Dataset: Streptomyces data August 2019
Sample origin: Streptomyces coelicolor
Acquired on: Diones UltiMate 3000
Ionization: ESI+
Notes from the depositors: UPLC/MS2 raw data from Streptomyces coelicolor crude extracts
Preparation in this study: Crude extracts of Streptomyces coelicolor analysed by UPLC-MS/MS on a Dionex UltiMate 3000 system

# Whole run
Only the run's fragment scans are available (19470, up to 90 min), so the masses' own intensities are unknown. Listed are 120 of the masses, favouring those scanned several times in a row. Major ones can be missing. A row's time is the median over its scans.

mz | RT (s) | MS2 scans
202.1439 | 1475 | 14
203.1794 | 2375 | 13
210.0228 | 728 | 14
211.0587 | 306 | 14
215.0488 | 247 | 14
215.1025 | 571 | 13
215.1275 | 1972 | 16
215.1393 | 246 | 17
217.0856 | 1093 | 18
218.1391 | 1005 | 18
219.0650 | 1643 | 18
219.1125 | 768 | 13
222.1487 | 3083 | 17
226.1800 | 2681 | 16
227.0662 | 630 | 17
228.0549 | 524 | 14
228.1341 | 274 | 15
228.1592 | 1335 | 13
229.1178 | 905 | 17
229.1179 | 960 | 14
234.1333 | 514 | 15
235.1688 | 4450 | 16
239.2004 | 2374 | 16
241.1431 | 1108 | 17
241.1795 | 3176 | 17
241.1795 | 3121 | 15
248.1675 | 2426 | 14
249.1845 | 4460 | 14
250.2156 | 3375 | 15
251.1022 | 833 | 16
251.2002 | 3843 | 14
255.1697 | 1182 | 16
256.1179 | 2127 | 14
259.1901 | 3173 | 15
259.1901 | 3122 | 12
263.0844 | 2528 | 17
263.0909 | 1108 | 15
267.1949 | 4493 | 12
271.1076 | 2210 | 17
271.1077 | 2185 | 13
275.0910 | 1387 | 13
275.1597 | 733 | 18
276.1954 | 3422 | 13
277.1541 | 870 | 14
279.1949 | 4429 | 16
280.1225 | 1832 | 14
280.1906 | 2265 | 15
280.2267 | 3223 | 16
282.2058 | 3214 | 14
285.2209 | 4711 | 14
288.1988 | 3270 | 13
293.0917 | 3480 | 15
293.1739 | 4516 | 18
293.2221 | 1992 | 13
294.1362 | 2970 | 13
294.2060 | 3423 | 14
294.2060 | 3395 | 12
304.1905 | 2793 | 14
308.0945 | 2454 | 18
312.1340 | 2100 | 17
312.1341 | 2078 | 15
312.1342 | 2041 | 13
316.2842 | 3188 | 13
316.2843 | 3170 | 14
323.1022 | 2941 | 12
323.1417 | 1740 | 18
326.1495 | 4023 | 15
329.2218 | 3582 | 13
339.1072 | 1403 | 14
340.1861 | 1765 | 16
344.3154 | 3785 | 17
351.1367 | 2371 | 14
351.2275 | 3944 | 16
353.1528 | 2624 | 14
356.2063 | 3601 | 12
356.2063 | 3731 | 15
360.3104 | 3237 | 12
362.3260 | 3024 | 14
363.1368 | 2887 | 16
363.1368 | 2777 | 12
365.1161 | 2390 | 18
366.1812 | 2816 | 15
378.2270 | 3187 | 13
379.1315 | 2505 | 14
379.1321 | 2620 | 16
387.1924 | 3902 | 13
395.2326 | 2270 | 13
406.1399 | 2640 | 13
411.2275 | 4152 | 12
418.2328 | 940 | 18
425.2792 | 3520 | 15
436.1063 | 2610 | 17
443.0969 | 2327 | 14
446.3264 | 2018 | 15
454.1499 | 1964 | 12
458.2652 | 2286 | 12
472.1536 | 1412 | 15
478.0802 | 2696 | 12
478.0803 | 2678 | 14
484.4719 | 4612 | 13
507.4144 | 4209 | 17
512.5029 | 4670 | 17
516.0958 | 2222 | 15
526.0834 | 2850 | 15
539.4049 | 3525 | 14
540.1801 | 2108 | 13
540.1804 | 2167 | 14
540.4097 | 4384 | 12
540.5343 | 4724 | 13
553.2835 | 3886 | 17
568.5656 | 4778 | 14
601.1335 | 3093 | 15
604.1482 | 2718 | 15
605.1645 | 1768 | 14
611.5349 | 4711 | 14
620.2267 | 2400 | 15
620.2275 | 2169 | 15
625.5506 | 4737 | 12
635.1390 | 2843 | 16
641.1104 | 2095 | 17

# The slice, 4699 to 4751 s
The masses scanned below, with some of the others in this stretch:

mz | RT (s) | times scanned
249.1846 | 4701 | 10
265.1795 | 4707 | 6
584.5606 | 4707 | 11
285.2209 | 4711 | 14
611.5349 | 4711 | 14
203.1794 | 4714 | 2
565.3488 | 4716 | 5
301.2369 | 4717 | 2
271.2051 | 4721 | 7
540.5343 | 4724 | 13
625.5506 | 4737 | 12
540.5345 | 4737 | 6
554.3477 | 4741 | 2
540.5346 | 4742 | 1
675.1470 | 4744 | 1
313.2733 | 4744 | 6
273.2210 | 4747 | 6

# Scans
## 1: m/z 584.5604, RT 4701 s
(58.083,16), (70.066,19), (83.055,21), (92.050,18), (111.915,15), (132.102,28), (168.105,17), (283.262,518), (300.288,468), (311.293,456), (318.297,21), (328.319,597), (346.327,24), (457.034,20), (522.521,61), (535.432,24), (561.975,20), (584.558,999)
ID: Best ion formula, uncertain: C36H74NO4+.
Assigned peaks:
m/z 132.102 C6H14NO2+
m/z 283.262 C18H35O2+
m/z 300.288 C18H38NO2+
m/z 311.293 C20H39O2+
m/z 328.319 C20H42NO2+
m/z 522.521 C34H68NO2+ (C2H6O2 lost)
m/z 584.558 precursor

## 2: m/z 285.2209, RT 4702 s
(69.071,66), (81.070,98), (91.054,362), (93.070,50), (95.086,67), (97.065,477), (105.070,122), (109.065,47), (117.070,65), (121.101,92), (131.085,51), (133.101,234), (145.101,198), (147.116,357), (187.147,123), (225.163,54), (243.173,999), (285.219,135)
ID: Ion formula C20H29O+; adduct and structure open. Likely class: Prenol lipids.
Assigned peaks:
m/z 69.071 C5H9+
m/z 81.070 C6H9+
m/z 91.054 C7H7+
m/z 93.070 C7H9+
m/z 95.086 C7H11+
m/z 97.065 C6H9O+
m/z 105.070 C8H9+
m/z 109.065 C7H9O+
m/z 117.070 C9H9+
m/z 121.101 C9H13+
m/z 131.085 C10H11+
m/z 133.101 C10H13+
m/z 145.101 C11H13+
m/z 147.116 C11H15+
m/z 187.147 C14H19+ (C6H10O lost)
m/z 225.163 C17H21+ (C3H8O lost)
m/z 243.173 C17H23O+ (C3H6 lost)
m/z 285.219 precursor

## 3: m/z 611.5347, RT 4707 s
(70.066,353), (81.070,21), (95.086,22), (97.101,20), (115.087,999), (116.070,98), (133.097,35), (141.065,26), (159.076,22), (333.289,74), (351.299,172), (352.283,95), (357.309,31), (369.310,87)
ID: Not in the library, but it fragments like a known compound (CCCCCCCCCCCCCCC(=O)OC(CCCCCCC)CCCCCCC(=O)NC(CCCN)C(=O)O) offset by +14.0157 = +CH2. Ion C36H71N2O5+, neutral C36H70N2O5. Probably one more CH2 (methylated form or homolog); the site is not known. The formula is firmer than the structure.
Assigned peaks:
m/z 70.066 C4H8N+
m/z 115.087 C5H11N2O+
m/z 116.070 C5H10NO2+
m/z 133.097 C5H13N2O2+
m/z 141.065 C6H9N2O2+
m/z 159.076 C6H11N2O3+
m/z 333.289 C21H37N2O+
m/z 351.299 C21H39N2O2+
m/z 352.283 C21H38NO3+
m/z 357.309 C20H41N2O3+
m/z 369.310 C21H41N2O3+

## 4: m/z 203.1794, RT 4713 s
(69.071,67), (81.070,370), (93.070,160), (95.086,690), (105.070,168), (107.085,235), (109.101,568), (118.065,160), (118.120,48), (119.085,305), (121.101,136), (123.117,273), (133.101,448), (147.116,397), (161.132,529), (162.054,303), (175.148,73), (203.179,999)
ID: Ion formula C15H23+; adduct and structure open.
Assigned peaks:
m/z 69.071 C5H9+
m/z 81.070 C6H9+
m/z 93.070 C7H9+
m/z 95.086 C7H11+
m/z 105.070 C8H9+ (C7H14 lost)
m/z 107.085 C8H11+ (C7H12 lost)
m/z 109.101 C8H13+ (C7H10 lost)
m/z 119.085 C9H11+ (C6H12 lost)
m/z 121.101 C9H13+ (C6H10 lost)
m/z 123.117 C9H15+ (C6H8 lost)
m/z 133.101 C10H13+ (C5H10 lost)
m/z 147.116 C11H15+ (C4H8 lost)
m/z 161.132 C12H17+ (C3H6 lost)
m/z 175.148 C13H19+ (C2H4 lost)
m/z 203.179 precursor

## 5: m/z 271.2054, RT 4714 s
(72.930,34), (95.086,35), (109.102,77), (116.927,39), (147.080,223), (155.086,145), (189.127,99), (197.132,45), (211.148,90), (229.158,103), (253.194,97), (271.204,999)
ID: Ion formula C19H27O+; adduct and structure open.
Assigned peaks:
m/z 95.086 C7H11+
m/z 109.102 C8H13+
m/z 147.080 C10H11O+
m/z 155.086 C12H11+
m/z 189.127 C13H17O+ (C6H10 lost)
m/z 197.132 C15H17+ (C4H10O lost)
m/z 211.148 C16H19+ (C3H8O lost)
m/z 229.158 C16H21O+ (C3H6 lost)
m/z 253.194 C19H25+ (H2O lost)
m/z 271.204 precursor

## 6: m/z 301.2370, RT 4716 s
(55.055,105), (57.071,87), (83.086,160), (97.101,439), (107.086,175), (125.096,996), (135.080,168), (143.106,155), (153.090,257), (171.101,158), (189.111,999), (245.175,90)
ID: Ion C17H33O4+, likely [M+H]+ of C17H32O4; structure open. Likely class: Fatty Acyls.
Assigned peaks:
m/z 57.071 C4H9+
m/z 83.086 C6H11+
m/z 97.101 C7H13+
m/z 107.086 C8H11+
m/z 125.096 C8H13O+
m/z 135.080 C9H11O+
m/z 143.106 C8H15O2+
m/z 153.090 C9H13O2+
m/z 171.101 C9H15O3+
m/z 189.111 C9H17O4+
m/z 245.175 C13H25O4+ (C4H8 lost)
Possible structures for C17H32O4 [M+H]+ (probability):
Dibutyl nonanedioate, CCCCOC(=O)CCCCCCCC(=O)OCCCC: 9%
bis(2-methylpropyl) nonanedioate, CC(C)COC(=O)CCCCCCCC(=O)OCC(C)C: 4%
other: 87%

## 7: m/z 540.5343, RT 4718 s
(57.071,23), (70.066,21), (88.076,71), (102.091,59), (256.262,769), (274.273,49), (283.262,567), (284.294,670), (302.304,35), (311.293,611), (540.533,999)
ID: Ion formula C34H70NO3+; adduct and structure open.
Assigned peaks:
m/z 88.076 C4H10NO+
m/z 102.091 C5H12NO+
m/z 256.262 C16H34NO+
m/z 274.273 C16H36NO2+
m/z 283.262 C18H35O2+
m/z 284.294 C18H38NO+
m/z 302.304 C18H40NO2+
m/z 311.293 C20H39O2+
m/z 540.533 precursor

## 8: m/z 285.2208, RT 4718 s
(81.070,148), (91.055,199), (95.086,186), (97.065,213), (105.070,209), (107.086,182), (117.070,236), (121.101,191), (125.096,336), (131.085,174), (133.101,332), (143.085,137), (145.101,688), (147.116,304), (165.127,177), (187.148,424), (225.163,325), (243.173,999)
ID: Ion formula C20H29O+; adduct and structure open. Likely class: Prenol lipids.
Assigned peaks:
m/z 81.070 C6H9+
m/z 91.055 C7H7+
m/z 95.086 C7H11+
m/z 97.065 C6H9O+
m/z 105.070 C8H9+
m/z 107.086 C8H11+
m/z 117.070 C9H9+
m/z 121.101 C9H13+
m/z 125.096 C8H13O+
m/z 131.085 C10H11+
m/z 133.101 C10H13+
m/z 143.085 C11H11+
m/z 145.101 C11H13+
m/z 147.116 C11H15+
m/z 165.127 C11H17O+
m/z 187.148 C14H19+ (C6H10O lost)
m/z 225.163 C17H21+ (C3H8O lost)
m/z 243.173 C17H23O+ (C3H6 lost)

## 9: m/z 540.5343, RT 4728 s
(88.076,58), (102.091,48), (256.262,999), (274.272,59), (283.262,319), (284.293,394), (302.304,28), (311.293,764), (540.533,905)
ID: Ion formula C34H70NO3+; adduct and structure open.
Assigned peaks:
m/z 88.076 C4H10NO+
m/z 102.091 C5H12NO+
m/z 256.262 C16H34NO+
m/z 274.272 C16H36NO2+
m/z 283.262 C18H35O2+
m/z 284.293 C18H38NO+
m/z 311.293 C20H39O2+
m/z 540.533 precursor

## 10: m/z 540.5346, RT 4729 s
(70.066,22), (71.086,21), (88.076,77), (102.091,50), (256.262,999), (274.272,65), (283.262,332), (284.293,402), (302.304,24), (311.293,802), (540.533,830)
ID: Ion formula C34H70NO3+; adduct and structure open.
Assigned peaks:
m/z 88.076 C4H10NO+
m/z 102.091 C5H12NO+
m/z 256.262 C16H34NO+
m/z 274.272 C16H36NO2+
m/z 283.262 C18H35O2+
m/z 284.293 C18H38NO+
m/z 311.293 C20H39O2+
m/z 540.533 precursor

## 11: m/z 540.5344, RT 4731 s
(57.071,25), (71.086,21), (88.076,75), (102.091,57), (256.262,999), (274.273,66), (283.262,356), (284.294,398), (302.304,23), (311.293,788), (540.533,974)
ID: Ion formula C34H70NO3+; adduct and structure open.
Assigned peaks:
m/z 88.076 C4H10NO+
m/z 102.091 C5H12NO+
m/z 256.262 C16H34NO+
m/z 274.273 C16H36NO2+
m/z 283.262 C18H35O2+
m/z 284.294 C18H38NO+
m/z 311.293 C20H39O2+
m/z 540.533 precursor

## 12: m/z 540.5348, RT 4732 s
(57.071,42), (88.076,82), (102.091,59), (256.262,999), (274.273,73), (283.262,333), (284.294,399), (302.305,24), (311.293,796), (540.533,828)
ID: Ion formula C34H70NO3+; adduct and structure open.
Assigned peaks:
m/z 57.071 C4H9+
m/z 88.076 C4H10NO+
m/z 102.091 C5H12NO+
m/z 256.262 C16H34NO+
m/z 274.273 C16H36NO2+
m/z 283.262 C18H35O2+
m/z 284.294 C18H38NO+
m/z 311.293 C20H39O2+
m/z 540.533 precursor

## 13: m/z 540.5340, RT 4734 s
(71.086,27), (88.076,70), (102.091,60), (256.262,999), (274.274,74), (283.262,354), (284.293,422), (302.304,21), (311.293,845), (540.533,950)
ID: Ion formula C34H70NO3+; adduct and structure open.
Assigned peaks:
m/z 88.076 C4H10NO+
m/z 102.091 C5H12NO+
m/z 256.262 C16H34NO+
m/z 274.274 C16H36NO2+
m/z 283.262 C18H35O2+
m/z 284.293 C18H38NO+
m/z 311.293 C20H39O2+
m/z 540.533 precursor

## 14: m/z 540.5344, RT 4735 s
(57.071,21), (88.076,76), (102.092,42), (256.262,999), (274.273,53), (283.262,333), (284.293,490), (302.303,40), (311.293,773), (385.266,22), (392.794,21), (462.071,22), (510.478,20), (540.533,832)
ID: Ion formula C34H70NO3+; adduct and structure open.
Assigned peaks:
m/z 88.076 C4H10NO+
m/z 102.092 C5H12NO+
m/z 256.262 C16H34NO+
m/z 274.273 C16H36NO2+
m/z 283.262 C18H35O2+
m/z 284.293 C18H38NO+
m/z 302.303 C18H40NO2+
m/z 311.293 C20H39O2+
m/z 540.533 precursor

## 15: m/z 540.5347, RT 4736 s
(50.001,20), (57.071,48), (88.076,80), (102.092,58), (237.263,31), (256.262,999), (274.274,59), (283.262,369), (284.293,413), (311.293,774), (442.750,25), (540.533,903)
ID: Ion formula C34H70NO3+; adduct and structure open.
Assigned peaks:
m/z 57.071 C4H9+
m/z 88.076 C4H10NO+
m/z 102.092 C5H12NO+
m/z 256.262 C16H34NO+
m/z 274.274 C16H36NO2+
m/z 283.262 C18H35O2+
m/z 284.293 C18H38NO+
m/z 311.293 C20H39O2+
m/z 540.533 precursor

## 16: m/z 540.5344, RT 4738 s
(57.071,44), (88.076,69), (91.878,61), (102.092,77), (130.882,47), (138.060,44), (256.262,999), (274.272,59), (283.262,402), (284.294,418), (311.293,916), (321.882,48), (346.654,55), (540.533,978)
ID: Ion formula C34H70NO3+; adduct and structure open.
Assigned peaks:
m/z 57.071 C4H9+
m/z 88.076 C4H10NO+
m/z 102.092 C5H12NO+
m/z 256.262 C16H34NO+
m/z 274.272 C16H36NO2+
m/z 283.262 C18H35O2+
m/z 284.294 C18H38NO+
m/z 311.293 C20H39O2+
m/z 540.533 precursor

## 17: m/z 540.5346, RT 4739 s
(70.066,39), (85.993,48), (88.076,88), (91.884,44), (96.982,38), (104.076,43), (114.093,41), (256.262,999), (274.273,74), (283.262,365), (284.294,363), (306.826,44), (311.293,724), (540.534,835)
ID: Ion formula C34H70NO3+; adduct and structure open.
Assigned peaks:
m/z 88.076 C4H10NO+
m/z 256.262 C16H34NO+
m/z 274.273 C16H36NO2+
m/z 283.262 C18H35O2+
m/z 284.294 C18H38NO+
m/z 311.293 C20H39O2+
m/z 540.534 precursor

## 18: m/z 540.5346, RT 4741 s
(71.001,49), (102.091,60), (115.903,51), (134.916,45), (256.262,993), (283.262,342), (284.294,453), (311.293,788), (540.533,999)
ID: Ion formula C34H70NO3+; adduct and structure open.
Assigned peaks:
m/z 102.091 C5H12NO+
m/z 256.262 C16H34NO+
m/z 283.262 C18H35O2+
m/z 284.294 C18H38NO+
m/z 311.293 C20H39O2+
m/z 540.533 precursor

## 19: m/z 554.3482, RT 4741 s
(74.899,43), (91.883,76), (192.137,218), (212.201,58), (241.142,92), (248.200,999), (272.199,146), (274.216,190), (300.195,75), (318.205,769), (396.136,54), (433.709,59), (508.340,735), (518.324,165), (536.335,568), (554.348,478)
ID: Best ion formula, uncertain: C33H48NO6+.
Assigned peaks:
m/z 192.137 C12H18NO+
m/z 212.201 C13H26NO+
m/z 241.142 C13H21O4+
m/z 248.200 C16H26NO+
m/z 272.199 C18H26NO+
m/z 274.216 C18H28NO+
m/z 300.195 C19H26NO2+
m/z 318.205 C19H28NO3+
m/z 508.340 C32H46NO4+ (CH2O2 lost)
m/z 518.324 C33H44NO4+ (2 H2O lost)
m/z 536.335 C33H46NO5+ (H2O lost)
m/z 554.348 precursor

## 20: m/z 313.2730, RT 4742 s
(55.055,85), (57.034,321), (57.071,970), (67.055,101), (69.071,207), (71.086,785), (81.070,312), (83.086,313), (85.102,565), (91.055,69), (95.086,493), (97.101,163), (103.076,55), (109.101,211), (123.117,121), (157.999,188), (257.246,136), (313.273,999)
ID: Ion formula C19H37O3+; adduct and structure open. Likely class: Glycerolipids.
Assigned peaks:
m/z 55.055 C4H7+
m/z 57.034 C3H5O+
m/z 57.071 C4H9+
m/z 67.055 C5H7+
m/z 69.071 C5H9+
m/z 71.086 C5H11+
m/z 81.070 C6H9+
m/z 83.086 C6H11+
m/z 85.102 C6H13+
m/z 91.055 C7H7+
m/z 95.086 C7H11+
m/z 97.101 C7H13+
m/z 103.076 C5H11O2+
m/z 109.101 C8H13+
m/z 123.117 C9H15+
m/z 257.246 C16H33O2+ (C3H4O lost)
m/z 313.273 precursor

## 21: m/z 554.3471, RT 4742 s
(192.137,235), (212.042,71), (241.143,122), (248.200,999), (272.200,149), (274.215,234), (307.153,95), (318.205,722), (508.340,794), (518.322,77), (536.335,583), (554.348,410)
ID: Best ion formula, uncertain: C33H48NO6+.
Assigned peaks:
m/z 192.137 C12H18NO+
m/z 241.143 C13H21O4+
m/z 248.200 C16H26NO+
m/z 272.200 C18H26NO+
m/z 274.215 C18H28NO+
m/z 307.153 C17H23O5+
m/z 318.205 C19H28NO3+
m/z 508.340 C32H46NO4+ (CH2O2 lost)
m/z 518.322 C33H44NO4+ (2 H2O lost)
m/z 536.335 C33H46NO5+ (H2O lost)
m/z 554.348 precursor

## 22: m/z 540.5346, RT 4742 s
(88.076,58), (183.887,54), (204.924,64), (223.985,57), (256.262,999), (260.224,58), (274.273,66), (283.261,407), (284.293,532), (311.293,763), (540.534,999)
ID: Ion formula C34H70NO3+; adduct and structure open.
Assigned peaks:
m/z 88.076 C4H10NO+
m/z 256.262 C16H34NO+
m/z 274.273 C16H36NO2+
m/z 283.261 C18H35O2+
m/z 284.293 C18H38NO+
m/z 311.293 C20H39O2+
m/z 540.534 precursor

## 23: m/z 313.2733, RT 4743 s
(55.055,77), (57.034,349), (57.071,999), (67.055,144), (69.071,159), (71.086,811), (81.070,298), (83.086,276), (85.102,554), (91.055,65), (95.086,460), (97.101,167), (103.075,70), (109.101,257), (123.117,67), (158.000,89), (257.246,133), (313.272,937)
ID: Ion formula C19H37O3+; adduct and structure open. Likely class: Glycerolipids.
Assigned peaks:
m/z 55.055 C4H7+
m/z 57.034 C3H5O+
m/z 57.071 C4H9+
m/z 67.055 C5H7+
m/z 69.071 C5H9+
m/z 71.086 C5H11+
m/z 81.070 C6H9+
m/z 83.086 C6H11+
m/z 85.102 C6H13+
m/z 91.055 C7H7+
m/z 95.086 C7H11+
m/z 97.101 C7H13+
m/z 103.075 C5H11O2+
m/z 109.101 C8H13+
m/z 123.117 C9H15+
m/z 257.246 C16H33O2+ (C3H4O lost)
m/z 313.272 precursor

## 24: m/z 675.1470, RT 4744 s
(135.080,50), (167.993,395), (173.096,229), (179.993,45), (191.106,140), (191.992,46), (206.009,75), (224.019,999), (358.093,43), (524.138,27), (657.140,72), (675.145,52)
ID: Formula C24H29F3N2O17 ([M+H]+), rings plus double bonds: 10. No structure assigned.
Assigned peaks:
m/z 135.080 C9H11O+
m/z 173.096 C12H13O+
m/z 191.106 C12H15O2+
m/z 657.140 C24H28F3N2O16+ (H2O lost)
m/z 675.145 precursor

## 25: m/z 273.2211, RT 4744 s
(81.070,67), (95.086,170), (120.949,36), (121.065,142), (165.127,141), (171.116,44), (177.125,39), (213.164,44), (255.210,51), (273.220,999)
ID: Ion formula C19H29O+; adduct and structure open.
Assigned peaks:
m/z 81.070 C6H9+
m/z 95.086 C7H11+
m/z 121.065 C8H9O+
m/z 165.127 C11H17O+
m/z 171.116 C13H15+
m/z 213.164 C16H21+ (C3H8O lost)
m/z 255.210 C19H27+ (H2O lost)
m/z 273.220 precursor

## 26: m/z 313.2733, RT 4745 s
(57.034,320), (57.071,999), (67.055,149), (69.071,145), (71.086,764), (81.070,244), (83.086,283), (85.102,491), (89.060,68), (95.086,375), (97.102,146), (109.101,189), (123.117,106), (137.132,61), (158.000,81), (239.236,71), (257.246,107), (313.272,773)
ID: Ion formula C19H37O3+; adduct and structure open. Likely class: Glycerolipids.
Assigned peaks:
m/z 57.034 C3H5O+
m/z 57.071 C4H9+
m/z 67.055 C5H7+
m/z 69.071 C5H9+
m/z 71.086 C5H11+
m/z 81.070 C6H9+
m/z 83.086 C6H11+
m/z 85.102 C6H13+
m/z 95.086 C7H11+
m/z 97.102 C7H13+
m/z 109.101 C8H13+
m/z 123.117 C9H15+
m/z 137.132 C10H17+
m/z 239.236 C16H31O+ (C3H6O2 lost)
m/z 257.246 C16H33O2+ (C3H4O lost)
m/z 313.272 precursor

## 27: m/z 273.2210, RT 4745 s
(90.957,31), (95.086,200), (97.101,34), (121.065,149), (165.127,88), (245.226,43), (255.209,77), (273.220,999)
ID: Ion formula C19H29O+; adduct and structure open.
Assigned peaks:
m/z 95.086 C7H11+
m/z 97.101 C7H13+
m/z 121.065 C8H9O+
m/z 165.127 C11H17O+
m/z 245.226 C18H29+ (CO lost)
m/z 255.209 C19H27+ (H2O lost)
m/z 273.220 precursor

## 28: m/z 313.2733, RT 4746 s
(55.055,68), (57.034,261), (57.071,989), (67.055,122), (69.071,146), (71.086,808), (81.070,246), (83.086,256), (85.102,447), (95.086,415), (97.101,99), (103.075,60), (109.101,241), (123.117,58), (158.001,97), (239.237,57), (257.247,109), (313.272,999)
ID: Ion formula C19H37O3+; adduct and structure open. Likely class: Glycerolipids.
Assigned peaks:
m/z 57.034 C3H5O+
m/z 57.071 C4H9+
m/z 67.055 C5H7+
m/z 69.071 C5H9+
m/z 71.086 C5H11+
m/z 81.070 C6H9+
m/z 83.086 C6H11+
m/z 85.102 C6H13+
m/z 95.086 C7H11+
m/z 97.101 C7H13+
m/z 103.075 C5H11O2+
m/z 109.101 C8H13+
m/z 123.117 C9H15+
m/z 239.237 C16H31O+ (C3H6O2 lost)
m/z 257.247 C16H33O2+ (C3H4O lost)
m/z 313.272 precursor

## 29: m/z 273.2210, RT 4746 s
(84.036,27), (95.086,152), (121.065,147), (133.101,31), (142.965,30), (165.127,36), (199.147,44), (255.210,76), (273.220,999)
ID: Ion formula C19H29O+; adduct and structure open.
Assigned peaks:
m/z 95.086 C7H11+
m/z 121.065 C8H9O+
m/z 133.101 C10H13+
m/z 165.127 C11H17O+
m/z 199.147 C15H19+ (C4H10O lost)
m/z 255.210 C19H27+ (H2O lost)
m/z 273.220 precursor

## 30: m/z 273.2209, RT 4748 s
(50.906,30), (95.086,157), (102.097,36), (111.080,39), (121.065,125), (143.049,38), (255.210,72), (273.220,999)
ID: Ion formula C19H29O+; adduct and structure open.
Assigned peaks:
m/z 95.086 C7H11+
m/z 111.080 C7H11O+
m/z 121.065 C8H9O+
m/z 255.210 C19H27+ (H2O lost)
m/z 273.220 precursor

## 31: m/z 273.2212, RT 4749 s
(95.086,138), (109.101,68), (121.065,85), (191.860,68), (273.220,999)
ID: Ion formula C19H29O+; adduct and structure open.
Assigned peaks:
m/z 95.086 C7H11+
m/z 109.101 C8H13+
m/z 121.065 C8H9O+
m/z 273.220 precursor
Possible structures for C19H28O [M+H]+ (probability):
CC1CCC2CCC3=CC(=O)C=CC3(C)C2CCC1C: 16%
1-[5-(cyclohexen-1-yl)-3-methylpentyl]-4-methoxybenzene, COc1ccc(CCC(C)CCC2=CCCCC2)cc1: 6%
other: 78%

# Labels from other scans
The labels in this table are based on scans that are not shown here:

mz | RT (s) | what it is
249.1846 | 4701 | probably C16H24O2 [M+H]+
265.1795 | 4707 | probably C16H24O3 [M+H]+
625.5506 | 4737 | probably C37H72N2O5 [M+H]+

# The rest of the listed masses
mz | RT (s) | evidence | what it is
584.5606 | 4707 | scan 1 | tentatively C36H74NO4+
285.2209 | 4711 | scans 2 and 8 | C20H29O+
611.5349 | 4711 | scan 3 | C36H71N2O5+
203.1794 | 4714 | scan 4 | C15H23+
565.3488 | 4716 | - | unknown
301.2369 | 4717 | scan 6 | probably C17H32O4 [M+H]+
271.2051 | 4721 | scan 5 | C19H27O+
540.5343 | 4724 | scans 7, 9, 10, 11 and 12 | C34H70NO3+
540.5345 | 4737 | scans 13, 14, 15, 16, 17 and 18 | C34H70NO3+
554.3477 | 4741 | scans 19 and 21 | tentatively C33H48NO6+
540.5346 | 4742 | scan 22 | C34H70NO3+
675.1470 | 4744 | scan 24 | probably C24H29F3N2O17 [M+H]+
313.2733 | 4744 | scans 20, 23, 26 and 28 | C19H37O3+
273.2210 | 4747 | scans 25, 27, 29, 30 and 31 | C19H29O+